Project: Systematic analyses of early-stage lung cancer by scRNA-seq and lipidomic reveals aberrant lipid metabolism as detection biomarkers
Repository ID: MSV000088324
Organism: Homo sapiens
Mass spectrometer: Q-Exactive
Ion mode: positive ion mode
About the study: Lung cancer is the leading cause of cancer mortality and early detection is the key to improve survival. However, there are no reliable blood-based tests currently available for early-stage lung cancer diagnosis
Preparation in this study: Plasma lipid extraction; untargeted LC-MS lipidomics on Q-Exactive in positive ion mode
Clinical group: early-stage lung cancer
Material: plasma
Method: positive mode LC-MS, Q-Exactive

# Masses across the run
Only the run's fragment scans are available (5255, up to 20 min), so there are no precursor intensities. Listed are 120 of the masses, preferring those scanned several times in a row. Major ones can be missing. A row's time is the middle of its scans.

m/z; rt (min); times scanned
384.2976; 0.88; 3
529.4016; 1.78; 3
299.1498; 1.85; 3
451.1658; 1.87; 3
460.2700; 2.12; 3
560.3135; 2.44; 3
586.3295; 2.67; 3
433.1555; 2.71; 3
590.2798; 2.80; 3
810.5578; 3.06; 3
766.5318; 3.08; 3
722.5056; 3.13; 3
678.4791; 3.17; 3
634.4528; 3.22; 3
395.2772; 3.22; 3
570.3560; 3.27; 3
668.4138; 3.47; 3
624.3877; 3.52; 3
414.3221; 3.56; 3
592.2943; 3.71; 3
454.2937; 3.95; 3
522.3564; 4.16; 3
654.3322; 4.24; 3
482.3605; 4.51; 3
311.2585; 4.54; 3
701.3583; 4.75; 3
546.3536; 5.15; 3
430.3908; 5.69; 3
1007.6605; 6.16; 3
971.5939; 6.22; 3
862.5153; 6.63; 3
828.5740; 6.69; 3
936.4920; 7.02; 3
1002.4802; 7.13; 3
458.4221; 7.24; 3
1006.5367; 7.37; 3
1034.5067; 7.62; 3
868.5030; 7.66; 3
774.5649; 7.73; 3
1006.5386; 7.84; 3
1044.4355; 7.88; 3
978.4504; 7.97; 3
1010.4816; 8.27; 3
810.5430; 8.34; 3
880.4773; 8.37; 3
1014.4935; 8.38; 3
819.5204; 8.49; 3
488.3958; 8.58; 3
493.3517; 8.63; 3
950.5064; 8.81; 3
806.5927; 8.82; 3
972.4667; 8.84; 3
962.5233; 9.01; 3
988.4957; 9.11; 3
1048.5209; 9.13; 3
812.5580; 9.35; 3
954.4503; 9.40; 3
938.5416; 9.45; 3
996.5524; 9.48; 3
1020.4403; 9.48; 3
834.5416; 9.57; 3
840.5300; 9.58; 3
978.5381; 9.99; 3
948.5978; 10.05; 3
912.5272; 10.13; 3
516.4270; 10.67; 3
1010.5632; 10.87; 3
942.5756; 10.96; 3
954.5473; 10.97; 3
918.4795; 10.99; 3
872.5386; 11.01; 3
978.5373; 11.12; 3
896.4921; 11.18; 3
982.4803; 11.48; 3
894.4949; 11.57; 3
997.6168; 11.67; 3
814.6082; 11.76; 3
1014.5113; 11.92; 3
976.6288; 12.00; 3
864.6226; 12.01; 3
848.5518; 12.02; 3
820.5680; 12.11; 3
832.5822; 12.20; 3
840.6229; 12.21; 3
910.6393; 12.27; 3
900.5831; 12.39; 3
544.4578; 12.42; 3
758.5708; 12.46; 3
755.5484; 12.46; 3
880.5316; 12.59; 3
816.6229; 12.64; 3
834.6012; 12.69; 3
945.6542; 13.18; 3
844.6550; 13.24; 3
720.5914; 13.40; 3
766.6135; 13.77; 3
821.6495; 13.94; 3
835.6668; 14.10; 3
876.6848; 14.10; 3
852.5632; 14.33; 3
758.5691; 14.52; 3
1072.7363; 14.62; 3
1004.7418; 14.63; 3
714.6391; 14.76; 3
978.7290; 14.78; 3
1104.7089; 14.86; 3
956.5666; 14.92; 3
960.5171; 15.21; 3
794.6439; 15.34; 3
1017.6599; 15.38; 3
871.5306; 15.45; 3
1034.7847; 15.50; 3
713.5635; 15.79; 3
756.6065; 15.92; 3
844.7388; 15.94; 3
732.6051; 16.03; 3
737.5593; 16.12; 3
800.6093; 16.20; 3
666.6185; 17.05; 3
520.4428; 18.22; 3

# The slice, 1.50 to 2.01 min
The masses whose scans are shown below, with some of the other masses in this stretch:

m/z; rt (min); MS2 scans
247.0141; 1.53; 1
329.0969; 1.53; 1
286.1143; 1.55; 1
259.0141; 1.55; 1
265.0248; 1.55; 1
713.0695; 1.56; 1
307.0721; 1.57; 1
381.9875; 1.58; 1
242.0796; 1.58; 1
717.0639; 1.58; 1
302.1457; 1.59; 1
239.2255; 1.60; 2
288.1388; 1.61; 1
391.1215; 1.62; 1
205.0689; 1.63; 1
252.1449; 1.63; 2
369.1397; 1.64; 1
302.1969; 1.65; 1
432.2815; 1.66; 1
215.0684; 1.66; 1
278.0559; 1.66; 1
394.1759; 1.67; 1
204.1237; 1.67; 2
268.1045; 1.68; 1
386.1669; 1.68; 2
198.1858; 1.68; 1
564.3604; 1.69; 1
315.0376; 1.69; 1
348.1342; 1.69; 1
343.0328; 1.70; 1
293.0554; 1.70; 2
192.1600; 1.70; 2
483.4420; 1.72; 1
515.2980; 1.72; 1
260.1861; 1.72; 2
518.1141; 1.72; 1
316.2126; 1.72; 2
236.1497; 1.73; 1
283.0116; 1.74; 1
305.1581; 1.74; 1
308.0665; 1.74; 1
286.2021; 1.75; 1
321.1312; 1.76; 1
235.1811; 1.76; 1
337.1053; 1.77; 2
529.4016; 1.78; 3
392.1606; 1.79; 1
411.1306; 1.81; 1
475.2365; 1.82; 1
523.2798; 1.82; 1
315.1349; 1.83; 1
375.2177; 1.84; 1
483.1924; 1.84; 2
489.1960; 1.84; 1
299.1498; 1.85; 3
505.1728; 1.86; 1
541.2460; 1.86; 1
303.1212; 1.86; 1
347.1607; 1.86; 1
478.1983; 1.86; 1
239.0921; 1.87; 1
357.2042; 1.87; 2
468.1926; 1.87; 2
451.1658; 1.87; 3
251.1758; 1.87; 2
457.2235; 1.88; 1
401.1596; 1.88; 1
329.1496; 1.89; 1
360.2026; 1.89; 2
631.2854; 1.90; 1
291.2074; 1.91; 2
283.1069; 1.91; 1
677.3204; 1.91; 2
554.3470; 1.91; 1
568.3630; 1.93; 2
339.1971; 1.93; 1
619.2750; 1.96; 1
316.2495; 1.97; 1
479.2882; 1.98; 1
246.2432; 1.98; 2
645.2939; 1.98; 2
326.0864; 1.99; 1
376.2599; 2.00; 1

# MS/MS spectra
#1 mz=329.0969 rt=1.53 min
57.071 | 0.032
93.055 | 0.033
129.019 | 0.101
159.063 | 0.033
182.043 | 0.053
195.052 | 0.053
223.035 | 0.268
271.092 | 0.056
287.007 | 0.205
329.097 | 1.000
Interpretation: C11H18N2NaO8+; most likely C11H18N2O8 as [M+Na]+. No structure assigned. Confidence 0.82. Likely class: Carboxylic acids and derivatives. This ion alone may not settle the call.
Annotated peaks:
329.097 C11H18N2NaO8+ precursor
271.092 C9H16N2NaO6+ (C2H2O2 lost)
195.052 C6H11O7+
182.043 C6H9NNaO4+
159.063 C5H12NaO4+
129.019 C5H5O4+
93.055 C3H9O3+
57.071 C4H9+

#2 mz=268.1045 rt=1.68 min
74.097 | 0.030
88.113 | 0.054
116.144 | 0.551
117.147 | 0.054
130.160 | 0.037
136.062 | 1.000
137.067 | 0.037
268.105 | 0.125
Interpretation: [M+H]+ of C10H13N5O4; probably Adenosine, Nc1ncnc2c1ncn2C1OC(CO)C(O)C1O or a near isomer. Confidence 0.75. Likely class: Purine nucleosides.
Ranked candidates for C10H13N5O4 [M+H]+:
Adenosine, Nc1ncnc2c1ncn2C1OC(CO)C(O)C1O (38%)
not listed (62%)
Annotated peaks:
268.105 C10H14N5O4+ precursor
136.062 C5H6N5+

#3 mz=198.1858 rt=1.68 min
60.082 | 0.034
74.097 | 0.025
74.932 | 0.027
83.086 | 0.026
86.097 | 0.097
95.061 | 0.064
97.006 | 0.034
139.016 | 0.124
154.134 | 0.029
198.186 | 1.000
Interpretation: Ion formula probably C12H24NO+. This spectrum alone may not be enough to confirm it.

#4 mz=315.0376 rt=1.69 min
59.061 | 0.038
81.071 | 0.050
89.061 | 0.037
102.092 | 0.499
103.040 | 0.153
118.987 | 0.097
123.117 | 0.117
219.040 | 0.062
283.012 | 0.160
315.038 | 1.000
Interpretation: Ion formula probably C7H18NaO8P2+.

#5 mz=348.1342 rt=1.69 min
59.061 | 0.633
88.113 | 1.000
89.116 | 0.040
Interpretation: Low-mass fragments fit 88.113 C5H14N+, 59.061 C2H7N2+.

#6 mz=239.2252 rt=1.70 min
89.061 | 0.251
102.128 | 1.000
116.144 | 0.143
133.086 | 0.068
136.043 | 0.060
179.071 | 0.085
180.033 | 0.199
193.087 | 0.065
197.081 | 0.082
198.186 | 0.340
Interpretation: Low-mass fragments fit 116.144 C7H18N+, 102.128 C6H16N+.

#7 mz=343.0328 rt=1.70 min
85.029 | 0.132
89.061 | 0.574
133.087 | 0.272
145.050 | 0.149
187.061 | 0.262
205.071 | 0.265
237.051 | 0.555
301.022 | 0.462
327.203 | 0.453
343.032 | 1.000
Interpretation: Losses from the precursor: C2H2O to 301.022. Low-mass fragments fit 89.061 C4H9O2+, 85.029 C4H5O2+.

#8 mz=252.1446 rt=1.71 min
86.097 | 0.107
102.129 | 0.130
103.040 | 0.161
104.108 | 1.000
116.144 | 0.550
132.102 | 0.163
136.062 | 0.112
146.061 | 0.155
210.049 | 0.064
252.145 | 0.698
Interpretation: C10H22NO6+; most likely C10H22NO6 as [M]+. No structure assigned. This scan alone may not settle the call. Confidence 0.74.
Ranked candidates for C10H22NO6 [M]+:
C[N+](C)(C)CCOC(=O)C(O)C(O)C(O)CO (in silico) (14%)
not listed (86%)
Annotated peaks:
252.145 C10H22NO6+ precursor
136.062 C4H10NO4+
132.102 C6H14NO2+
116.144 C7H18N+
104.108 C5H14NO+
103.040 C4H7O3+
102.129 C6H16N+
86.097 C5H12N+

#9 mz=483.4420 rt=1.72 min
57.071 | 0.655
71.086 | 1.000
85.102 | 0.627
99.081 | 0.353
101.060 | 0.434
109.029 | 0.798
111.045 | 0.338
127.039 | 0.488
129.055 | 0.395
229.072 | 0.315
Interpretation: Ion formula probably C30H59O4+. Confidence 0.54.
Annotated peaks:
129.055 C6H9O3+
127.039 C6H7O3+
111.045 C6H7O2+
109.029 C6H5O2+
101.060 C5H9O2+
99.081 C6H11O+
85.102 C6H13+
71.086 C5H11+
57.071 C4H9+

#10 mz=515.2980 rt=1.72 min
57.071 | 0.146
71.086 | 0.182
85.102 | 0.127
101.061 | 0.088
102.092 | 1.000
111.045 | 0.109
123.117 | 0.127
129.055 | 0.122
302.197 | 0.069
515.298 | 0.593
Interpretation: Tentative formulas, best first: C25H43N2O9+, score 0.14. Low-mass fragments fit 123.117 C9H15+, 85.102 C6H13+, 71.086 C5H11+, 57.071 C4H9+.

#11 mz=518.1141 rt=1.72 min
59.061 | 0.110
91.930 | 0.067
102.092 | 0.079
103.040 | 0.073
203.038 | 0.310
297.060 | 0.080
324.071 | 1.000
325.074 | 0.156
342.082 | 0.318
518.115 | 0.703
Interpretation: Tentatively 1-hydroxymidazolam beta-glucuronide, O=C(O)C1OC(OCc2ncc3n2-c2ccc(Cl)cc2C(c2ccccc2F)=NC3)C(O)C(O)C1O or a related isomer (C24H21ClFN3O7, [M+H]+). Confidence 0.59. Likely class: Benzodiazepines.
Annotated peaks:
518.115 C24H22ClFN3O7+ precursor
297.060 C17H11ClFN2+
103.040 C4H7O3+
102.092 C5H12NO+
59.061 C2H7N2+

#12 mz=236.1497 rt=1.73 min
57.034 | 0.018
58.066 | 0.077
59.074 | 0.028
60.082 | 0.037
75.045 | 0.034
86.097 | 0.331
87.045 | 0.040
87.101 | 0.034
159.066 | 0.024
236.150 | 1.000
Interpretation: Ion formula probably C10H22NO5+. Confidence 0.75.
Ranked candidates for C10H21NO5 [M+H]+:
C[N+](C)(C)C(CCOCC(O)CO)C(=O)[O-] (23%)
not listed (77%)
Annotated peaks:
236.150 C10H22NO5+ precursor
159.066 C7H11O4+
87.045 C4H7O2+
86.097 C5H12N+
75.045 C3H7O2+
60.082 C3H10N+
58.066 C3H8N+
57.034 C3H5O+

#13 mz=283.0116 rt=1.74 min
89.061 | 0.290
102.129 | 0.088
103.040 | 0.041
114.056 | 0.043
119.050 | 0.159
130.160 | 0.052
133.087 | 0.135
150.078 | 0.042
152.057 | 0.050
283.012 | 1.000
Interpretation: Low-mass fragments fit 103.040 C4H7O3+, 89.061 C4H9O2+.

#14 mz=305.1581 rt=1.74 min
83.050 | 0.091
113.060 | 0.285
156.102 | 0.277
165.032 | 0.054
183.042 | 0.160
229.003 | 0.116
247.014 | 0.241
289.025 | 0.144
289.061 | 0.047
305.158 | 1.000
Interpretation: Ion formula C12H26NaO7+; adduct and structure open. This ion alone may not settle the call.

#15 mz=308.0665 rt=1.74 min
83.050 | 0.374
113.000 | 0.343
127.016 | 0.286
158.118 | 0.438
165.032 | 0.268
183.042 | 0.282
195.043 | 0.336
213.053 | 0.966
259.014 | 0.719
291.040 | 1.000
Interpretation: Tentative formulas, best first: C13H16ClNNaO4+, score 0.36. Losses from the precursor: NH3 to 291.040.

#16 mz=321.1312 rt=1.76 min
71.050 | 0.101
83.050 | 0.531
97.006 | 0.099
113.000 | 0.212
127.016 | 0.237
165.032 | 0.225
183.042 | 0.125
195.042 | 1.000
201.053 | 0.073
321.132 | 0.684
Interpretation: Low-mass fragments fit 71.050 C4H7O+.

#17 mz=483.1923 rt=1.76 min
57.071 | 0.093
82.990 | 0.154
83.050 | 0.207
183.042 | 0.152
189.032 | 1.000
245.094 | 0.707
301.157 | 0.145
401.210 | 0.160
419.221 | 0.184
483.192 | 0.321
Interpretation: Likely metal adduct ion. Confidence 0.58.

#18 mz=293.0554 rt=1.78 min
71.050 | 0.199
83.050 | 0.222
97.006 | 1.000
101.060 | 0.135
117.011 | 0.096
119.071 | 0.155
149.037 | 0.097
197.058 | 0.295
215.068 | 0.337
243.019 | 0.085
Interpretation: C7H19O8P2+; most likely C7H18O8P2 as [M+H]+. No structure assigned. Confidence 0.89. Likely class: Organic phosphonic acids and derivatives. This scan alone may not settle the call.
Ranked candidates for C7H18O8P2 [M+H]+:
CP(=O)(O)OCC(CO)(CO)COP(C)(=O)O (37%)
not listed (63%)
Annotated peaks:
243.019 C6H13O6P2+
197.058 C6H14O5P+ (CH5O3P lost)
149.037 C5H10O3P+
119.071 C5H11O3+
101.060 C5H9O2+
97.006 CH6O3P+
83.050 C5H7O+
71.050 C4H7O+

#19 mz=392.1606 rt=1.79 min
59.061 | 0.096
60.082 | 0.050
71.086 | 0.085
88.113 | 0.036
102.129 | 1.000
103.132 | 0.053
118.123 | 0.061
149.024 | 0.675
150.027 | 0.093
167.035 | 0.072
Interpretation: C21H27ClNO4+; most likely C21H26ClNO4 as [M+H]+. No structure assigned. Confidence 0.87. Likely class: Isoquinolines and derivatives. This scan alone may not settle the call.
Ranked candidates for C21H26ClNO4 [M+H]+:
COc1cc(Cl)c(CC2c3cc(OC)c(OC)cc3CCN2C)cc1OC (12%)
COc1cc2c(cc1OC)C(Cc1ccc(OC)c(OC)c1Cl)N(C)CC2 (in silico) (3%)
not listed (85%)
Annotated peaks:
167.035 C8H7O4+
149.024 C8H5O3+
118.123 C6H16NO+
102.129 C6H16N+
71.086 C5H11+
60.082 C3H10N+

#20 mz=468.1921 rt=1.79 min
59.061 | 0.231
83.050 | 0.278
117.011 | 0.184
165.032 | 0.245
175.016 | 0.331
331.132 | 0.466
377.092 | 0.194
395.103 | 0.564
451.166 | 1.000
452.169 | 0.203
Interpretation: Tentative formulas, best first: C23H27ClN7O2+, score 0.27; C21H31N3O7P+, score 0.12. Losses from the precursor: NH3 to 451.166. Low-mass fragments fit 83.050 C5H7O+, 59.061 C2H7N2+.

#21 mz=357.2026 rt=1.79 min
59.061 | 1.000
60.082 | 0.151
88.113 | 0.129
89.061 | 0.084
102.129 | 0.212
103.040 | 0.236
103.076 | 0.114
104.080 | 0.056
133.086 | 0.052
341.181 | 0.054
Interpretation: Tentative formulas, best first: C17H29N2O6+, score 0.48. Low-mass fragments fit 103.040 C4H7O3+, 102.129 C6H16N+, 89.061 C4H9O2+, 88.113 C5H14N+, 60.082 C3H10N+, 59.061 C2H7N2+.

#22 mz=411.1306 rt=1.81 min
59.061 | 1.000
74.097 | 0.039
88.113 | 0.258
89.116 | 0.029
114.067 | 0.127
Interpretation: Tentative formulas, best first: C20H19N4O6+, score 0.19. Low-mass fragments fit 88.113 C5H14N+, 59.061 C2H7N2+.

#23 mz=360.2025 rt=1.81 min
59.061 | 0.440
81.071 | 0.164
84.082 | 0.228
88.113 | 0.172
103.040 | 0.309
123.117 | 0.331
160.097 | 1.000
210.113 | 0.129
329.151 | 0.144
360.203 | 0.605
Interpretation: Ion formula probably C17H30NO7+. This spectrum alone may not be enough to confirm it. Confidence 0.71.
Annotated peaks:
360.203 C17H30NO7+ precursor
210.113 C11H16NO3+
160.097 C7H14NO3+
123.117 C9H15+
103.040 C4H7O3+
81.071 C6H9+

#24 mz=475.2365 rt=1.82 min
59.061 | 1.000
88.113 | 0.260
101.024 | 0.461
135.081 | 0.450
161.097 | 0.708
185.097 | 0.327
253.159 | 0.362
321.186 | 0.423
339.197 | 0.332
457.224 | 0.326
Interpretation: [M+H]+ of C26H34O8; best candidate, uncertain: Methylprednisolone hemisuccinate, CC1CC2C(C(O)CC3(C)C2CCC3(O)C(=O)COC(=O)CCC(=O)O)C2(C)C=CC(=O)C=C12. Confidence 0.55. Likely class: Steroids and steroid derivatives.
Ranked candidates for C26H34O8 [M+H]+:
Methylprednisolone hemisuccinate, CC1CC2C(C(O)CC3(C)C2CCC3(O)C(=O)COC(=O)CCC(=O)O)C2(C)C=CC(=O)C=C12 (55%)
CC1CC2C(C(OC(=O)CCC(=O)O)CC3(C)C2CCC3(O)C(=O)CO)C2(C)C=CC(=O)C=C12 (10%)
CC1CC2C(C(O)CC3(C)C2CCC3(OC(=O)CCC(=O)O)C(=O)CO)C2(C)C=CC(=O)C=C12 (9%)
CC1=CC(=O)C=C2CCC3C(C(O)CC4(C)C3CCC4(O)C(=O)COC(=O)CCC(=O)O)C12C (4%)
not listed (22%)
Annotated peaks:
457.224 C26H33O7+ (H2O lost)
339.197 C22H27O3+
321.186 C22H25O2+
253.159 C18H21O+
185.097 C13H13O+
161.097 C11H13O+
135.081 C9H11O+
101.024 C4H5O3+

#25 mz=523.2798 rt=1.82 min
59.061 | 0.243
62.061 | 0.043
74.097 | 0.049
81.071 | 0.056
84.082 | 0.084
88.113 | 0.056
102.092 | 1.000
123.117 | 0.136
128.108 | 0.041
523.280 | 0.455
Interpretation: Tentative formulas, best first: C30H39N2O6+, score 0.08. Low-mass fragments fit 123.117 C9H15+, 88.113 C5H14N+, 84.082 C5H10N+, 81.071 C6H9+, 59.061 C2H7N2+.

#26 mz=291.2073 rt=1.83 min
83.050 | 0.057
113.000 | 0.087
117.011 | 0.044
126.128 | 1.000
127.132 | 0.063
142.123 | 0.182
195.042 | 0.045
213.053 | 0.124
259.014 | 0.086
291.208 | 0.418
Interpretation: C17H27N2O2+; most likely C17H26N2O2 as [M+H]+. No structure assigned. Confidence 0.82.
Annotated peaks:
291.208 C17H27N2O2+ precursor
142.123 C8H16NO+
126.128 C8H16N+
83.050 C5H7O+

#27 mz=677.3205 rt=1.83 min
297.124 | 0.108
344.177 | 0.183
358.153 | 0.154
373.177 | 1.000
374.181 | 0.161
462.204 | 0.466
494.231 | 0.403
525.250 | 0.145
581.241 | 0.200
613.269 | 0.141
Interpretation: Ion formula probably C36H45N4O9+. Confidence 0.74.
Annotated peaks:
613.269 C34H37N4O7+
581.241 C33H33N4O6+
494.231 C27H32N3O6+
462.204 C26H28N3O5+
373.177 C20H25N2O5+
358.153 C16H24NO8+
344.177 C22H22N3O+
297.124 C17H17N2O3+

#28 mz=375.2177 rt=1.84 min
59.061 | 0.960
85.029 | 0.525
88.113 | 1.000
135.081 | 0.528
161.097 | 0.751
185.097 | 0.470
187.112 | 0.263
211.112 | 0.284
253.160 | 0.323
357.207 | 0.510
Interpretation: Ion formula C22H31O5+; adduct and structure open. Confidence 1.00. Likely class: Steroids and steroid derivatives.
Annotated peaks:
357.207 C22H29O4+ (H2O lost)
253.160 C18H21O+
211.112 C15H15O+
187.112 C13H15O+
185.097 C13H13O+
161.097 C11H13O+
135.081 C9H11O+
85.029 C4H5O2+

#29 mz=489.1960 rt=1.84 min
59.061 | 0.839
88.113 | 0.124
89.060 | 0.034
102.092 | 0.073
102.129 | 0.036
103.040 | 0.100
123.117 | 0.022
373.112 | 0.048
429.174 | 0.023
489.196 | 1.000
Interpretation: Ion formula C20H34NaO12+; adduct and structure open. This ion alone may not settle the call.

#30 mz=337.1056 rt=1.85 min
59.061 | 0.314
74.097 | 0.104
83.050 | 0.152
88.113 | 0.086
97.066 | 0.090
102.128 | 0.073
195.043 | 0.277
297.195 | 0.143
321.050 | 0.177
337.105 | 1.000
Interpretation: Ion formula probably C15H22KO6+. This ion alone may not settle the call.

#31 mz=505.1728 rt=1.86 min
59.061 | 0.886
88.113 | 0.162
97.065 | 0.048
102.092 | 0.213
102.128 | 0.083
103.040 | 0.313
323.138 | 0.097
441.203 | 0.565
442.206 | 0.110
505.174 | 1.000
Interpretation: Low-mass fragments fit 103.040 C4H7O3+, 102.128 C6H16N+, 88.113 C5H14N+, 59.061 C2H7N2+.

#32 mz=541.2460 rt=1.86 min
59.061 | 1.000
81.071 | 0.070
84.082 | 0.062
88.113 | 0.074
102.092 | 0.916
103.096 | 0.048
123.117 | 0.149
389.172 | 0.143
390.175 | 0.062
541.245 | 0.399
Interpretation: Low-mass fragments fit 123.117 C9H15+, 88.113 C5H14N+, 84.082 C5H10N+, 81.071 C6H9+, 59.061 C2H7N2+.

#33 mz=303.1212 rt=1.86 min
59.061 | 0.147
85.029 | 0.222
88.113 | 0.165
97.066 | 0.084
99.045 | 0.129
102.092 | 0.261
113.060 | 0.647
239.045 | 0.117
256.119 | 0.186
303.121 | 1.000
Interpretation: Ion formula probably C15H20NaO5+. This ion alone may not settle the call. Confidence 0.84.
Annotated peaks:
303.121 C15H20NaO5+ precursor
113.060 C6H9O2+
99.045 C5H7O2+
97.066 C6H9O+
85.029 C4H5O2+

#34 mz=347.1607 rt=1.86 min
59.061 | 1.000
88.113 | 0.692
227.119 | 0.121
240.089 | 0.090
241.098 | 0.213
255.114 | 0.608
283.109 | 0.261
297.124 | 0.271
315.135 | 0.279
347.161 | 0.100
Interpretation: C18H23N2O5+; most likely C18H22N2O5 as [M+H]+. No structure assigned. This scan alone may not settle the call. Confidence 0.90.
Annotated peaks:
347.161 C18H23N2O5+ precursor
315.135 C17H19N2O4+ (CH4O lost)
297.124 C17H17N2O3+
283.109 C16H15N2O3+
255.114 C15H15N2O2+ (C3H8O3 lost)
241.098 C14H13N2O2+
240.089 C11H14NO5+
227.119 C14H15N2O+
88.113 C5H14N+
59.061 C2H7N2+

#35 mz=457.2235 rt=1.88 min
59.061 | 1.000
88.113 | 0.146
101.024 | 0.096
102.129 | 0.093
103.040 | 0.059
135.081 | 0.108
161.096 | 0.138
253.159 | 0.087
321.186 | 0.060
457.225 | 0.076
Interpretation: Elutes with scan 24, and the two masses fit one molecule, C26H34O8, as [M+H]+ there and [M+H-H2O]+ here. The ion is then C26H33O7+.

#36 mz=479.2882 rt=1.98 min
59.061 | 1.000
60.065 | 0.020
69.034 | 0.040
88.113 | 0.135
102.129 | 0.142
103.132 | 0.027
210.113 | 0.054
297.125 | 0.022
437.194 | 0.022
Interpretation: Low-mass fragments fit 102.129 C6H16N+, 88.113 C5H14N+, 59.061 C2H7N2+.

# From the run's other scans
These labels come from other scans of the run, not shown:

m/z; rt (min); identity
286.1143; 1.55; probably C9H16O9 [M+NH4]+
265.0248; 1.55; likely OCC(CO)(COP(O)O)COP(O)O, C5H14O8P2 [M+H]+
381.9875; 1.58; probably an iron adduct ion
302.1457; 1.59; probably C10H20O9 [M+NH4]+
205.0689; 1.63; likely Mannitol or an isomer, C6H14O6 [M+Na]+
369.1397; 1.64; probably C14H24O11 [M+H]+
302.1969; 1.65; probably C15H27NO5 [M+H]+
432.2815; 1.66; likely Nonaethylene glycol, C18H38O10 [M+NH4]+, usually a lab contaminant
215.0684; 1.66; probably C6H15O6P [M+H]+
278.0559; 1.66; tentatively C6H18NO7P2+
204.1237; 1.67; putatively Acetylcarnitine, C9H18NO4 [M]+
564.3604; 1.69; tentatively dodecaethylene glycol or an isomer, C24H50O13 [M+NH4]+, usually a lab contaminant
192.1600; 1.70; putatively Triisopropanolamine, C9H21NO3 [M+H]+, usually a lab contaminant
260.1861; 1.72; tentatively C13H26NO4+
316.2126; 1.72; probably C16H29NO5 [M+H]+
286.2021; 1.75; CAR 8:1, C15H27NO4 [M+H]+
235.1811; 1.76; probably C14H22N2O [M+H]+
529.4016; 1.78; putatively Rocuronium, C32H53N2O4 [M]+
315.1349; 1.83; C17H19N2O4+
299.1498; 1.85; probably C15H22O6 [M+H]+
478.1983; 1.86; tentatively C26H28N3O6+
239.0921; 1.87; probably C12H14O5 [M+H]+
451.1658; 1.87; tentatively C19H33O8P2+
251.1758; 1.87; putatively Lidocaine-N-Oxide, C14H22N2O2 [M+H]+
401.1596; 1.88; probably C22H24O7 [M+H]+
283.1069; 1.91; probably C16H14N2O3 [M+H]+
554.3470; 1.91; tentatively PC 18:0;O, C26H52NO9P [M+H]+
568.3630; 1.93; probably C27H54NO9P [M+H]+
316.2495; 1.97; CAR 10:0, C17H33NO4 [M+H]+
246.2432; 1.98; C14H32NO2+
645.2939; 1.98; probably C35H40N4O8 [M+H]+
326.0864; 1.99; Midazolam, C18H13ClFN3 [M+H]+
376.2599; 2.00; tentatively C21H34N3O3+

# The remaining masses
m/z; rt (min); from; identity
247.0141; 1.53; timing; probably [M+H-H2O]+ of the molecule that gives 265.0248 (likely OCC(CO)(COP(O)O)COP(O)O)
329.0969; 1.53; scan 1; probably C11H18N2O8 [M+Na]+
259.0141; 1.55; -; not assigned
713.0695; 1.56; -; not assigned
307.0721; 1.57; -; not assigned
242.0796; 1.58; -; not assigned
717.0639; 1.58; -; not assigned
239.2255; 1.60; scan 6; not assigned
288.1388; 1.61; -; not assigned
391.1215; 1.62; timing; probably [M+Na]+ of the molecule that gives 369.1397 (C14H24O11)
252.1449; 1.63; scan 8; probably C10H22NO6 [M]+
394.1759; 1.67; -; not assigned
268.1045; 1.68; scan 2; likely Adenosine or an isomer, C10H13N5O4 [M+H]+
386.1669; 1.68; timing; probably [M+NH4]+ of the molecule that gives 369.1397 (C14H24O11)
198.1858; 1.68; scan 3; tentatively C12H24NO+
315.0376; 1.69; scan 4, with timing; probably [M+Na]+ of the molecule that gives 293.0554 (C7H18O8P2)
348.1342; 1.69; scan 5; not assigned
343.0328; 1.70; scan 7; not assigned
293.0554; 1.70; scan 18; probably C7H18O8P2 [M+H]+
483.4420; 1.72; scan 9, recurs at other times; tentatively C30H59O4+ (perhaps background, or a peak's tail)
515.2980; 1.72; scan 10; not assigned
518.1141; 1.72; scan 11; tentatively 1-hydroxymidazolam beta-glucuronide or an isomer, C24H21ClFN3O7 [M+H]+
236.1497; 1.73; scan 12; tentatively C10H22NO5+
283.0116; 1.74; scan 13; not assigned
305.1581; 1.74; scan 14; probably C12H26NaO7+
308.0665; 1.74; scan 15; not assigned
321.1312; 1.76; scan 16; not assigned
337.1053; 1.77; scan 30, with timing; probably [M+K]+ of the molecule that gives 299.1498 (C15H22O6)
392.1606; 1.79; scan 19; probably C21H26ClNO4 [M+H]+
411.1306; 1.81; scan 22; not assigned
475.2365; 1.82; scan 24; tentatively Methylprednisolone hemisuccinate, C26H34O8 [M+H]+
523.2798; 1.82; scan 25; not assigned
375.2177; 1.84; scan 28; C22H31O5+
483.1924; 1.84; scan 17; probably a metal adduct ion
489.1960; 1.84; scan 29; probably C20H34NaO12+
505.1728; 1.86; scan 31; not assigned
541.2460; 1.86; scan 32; not assigned
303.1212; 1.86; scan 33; tentatively C15H20NaO5+
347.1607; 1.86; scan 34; probably C18H22N2O5 [M+H]+
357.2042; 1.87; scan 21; not assigned
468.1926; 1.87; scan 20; not assigned
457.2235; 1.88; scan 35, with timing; probably [M+H-H2O]+ of the molecule that gives 475.2365 (tentatively Methylprednisolone hemisuccinate)
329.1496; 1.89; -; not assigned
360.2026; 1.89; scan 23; tentatively C17H30NO7+
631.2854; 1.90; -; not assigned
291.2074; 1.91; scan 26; probably C17H26N2O2 [M+H]+
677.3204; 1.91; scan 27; tentatively C36H45N4O9+
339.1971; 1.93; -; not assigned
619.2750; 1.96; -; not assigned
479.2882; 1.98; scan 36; not assigned

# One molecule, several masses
- At 1.55 min, 2 masses probably come from one molecule, likely OCC(CO)(COP(O)O)COP(O)O (C5H14O8P2): 265.0248 [M+H]+ and 247.0141 [M+H-H2O]+.
- At 1.64 min, 3 masses probably come from one molecule, C14H24O11: 369.1397 [M+H]+, 391.1215 [M+Na]+ and 386.1669 [M+NH4]+.
- At 1.70 min, 2 masses probably come from one molecule, C7H18O8P2: 293.0554 [M+H]+ and 315.0376 [M+Na]+.
- At 1.82 min, 2 masses probably come from one molecule, tentatively Methylprednisolone hemisuccinate (C26H34O8): 475.2365 [M+H]+ and 457.2235 [M+H-H2O]+.
- At 1.85 min, 2 masses probably come from one molecule, C15H22O6: 299.1498 [M+H]+ and 337.1053 [M+K]+.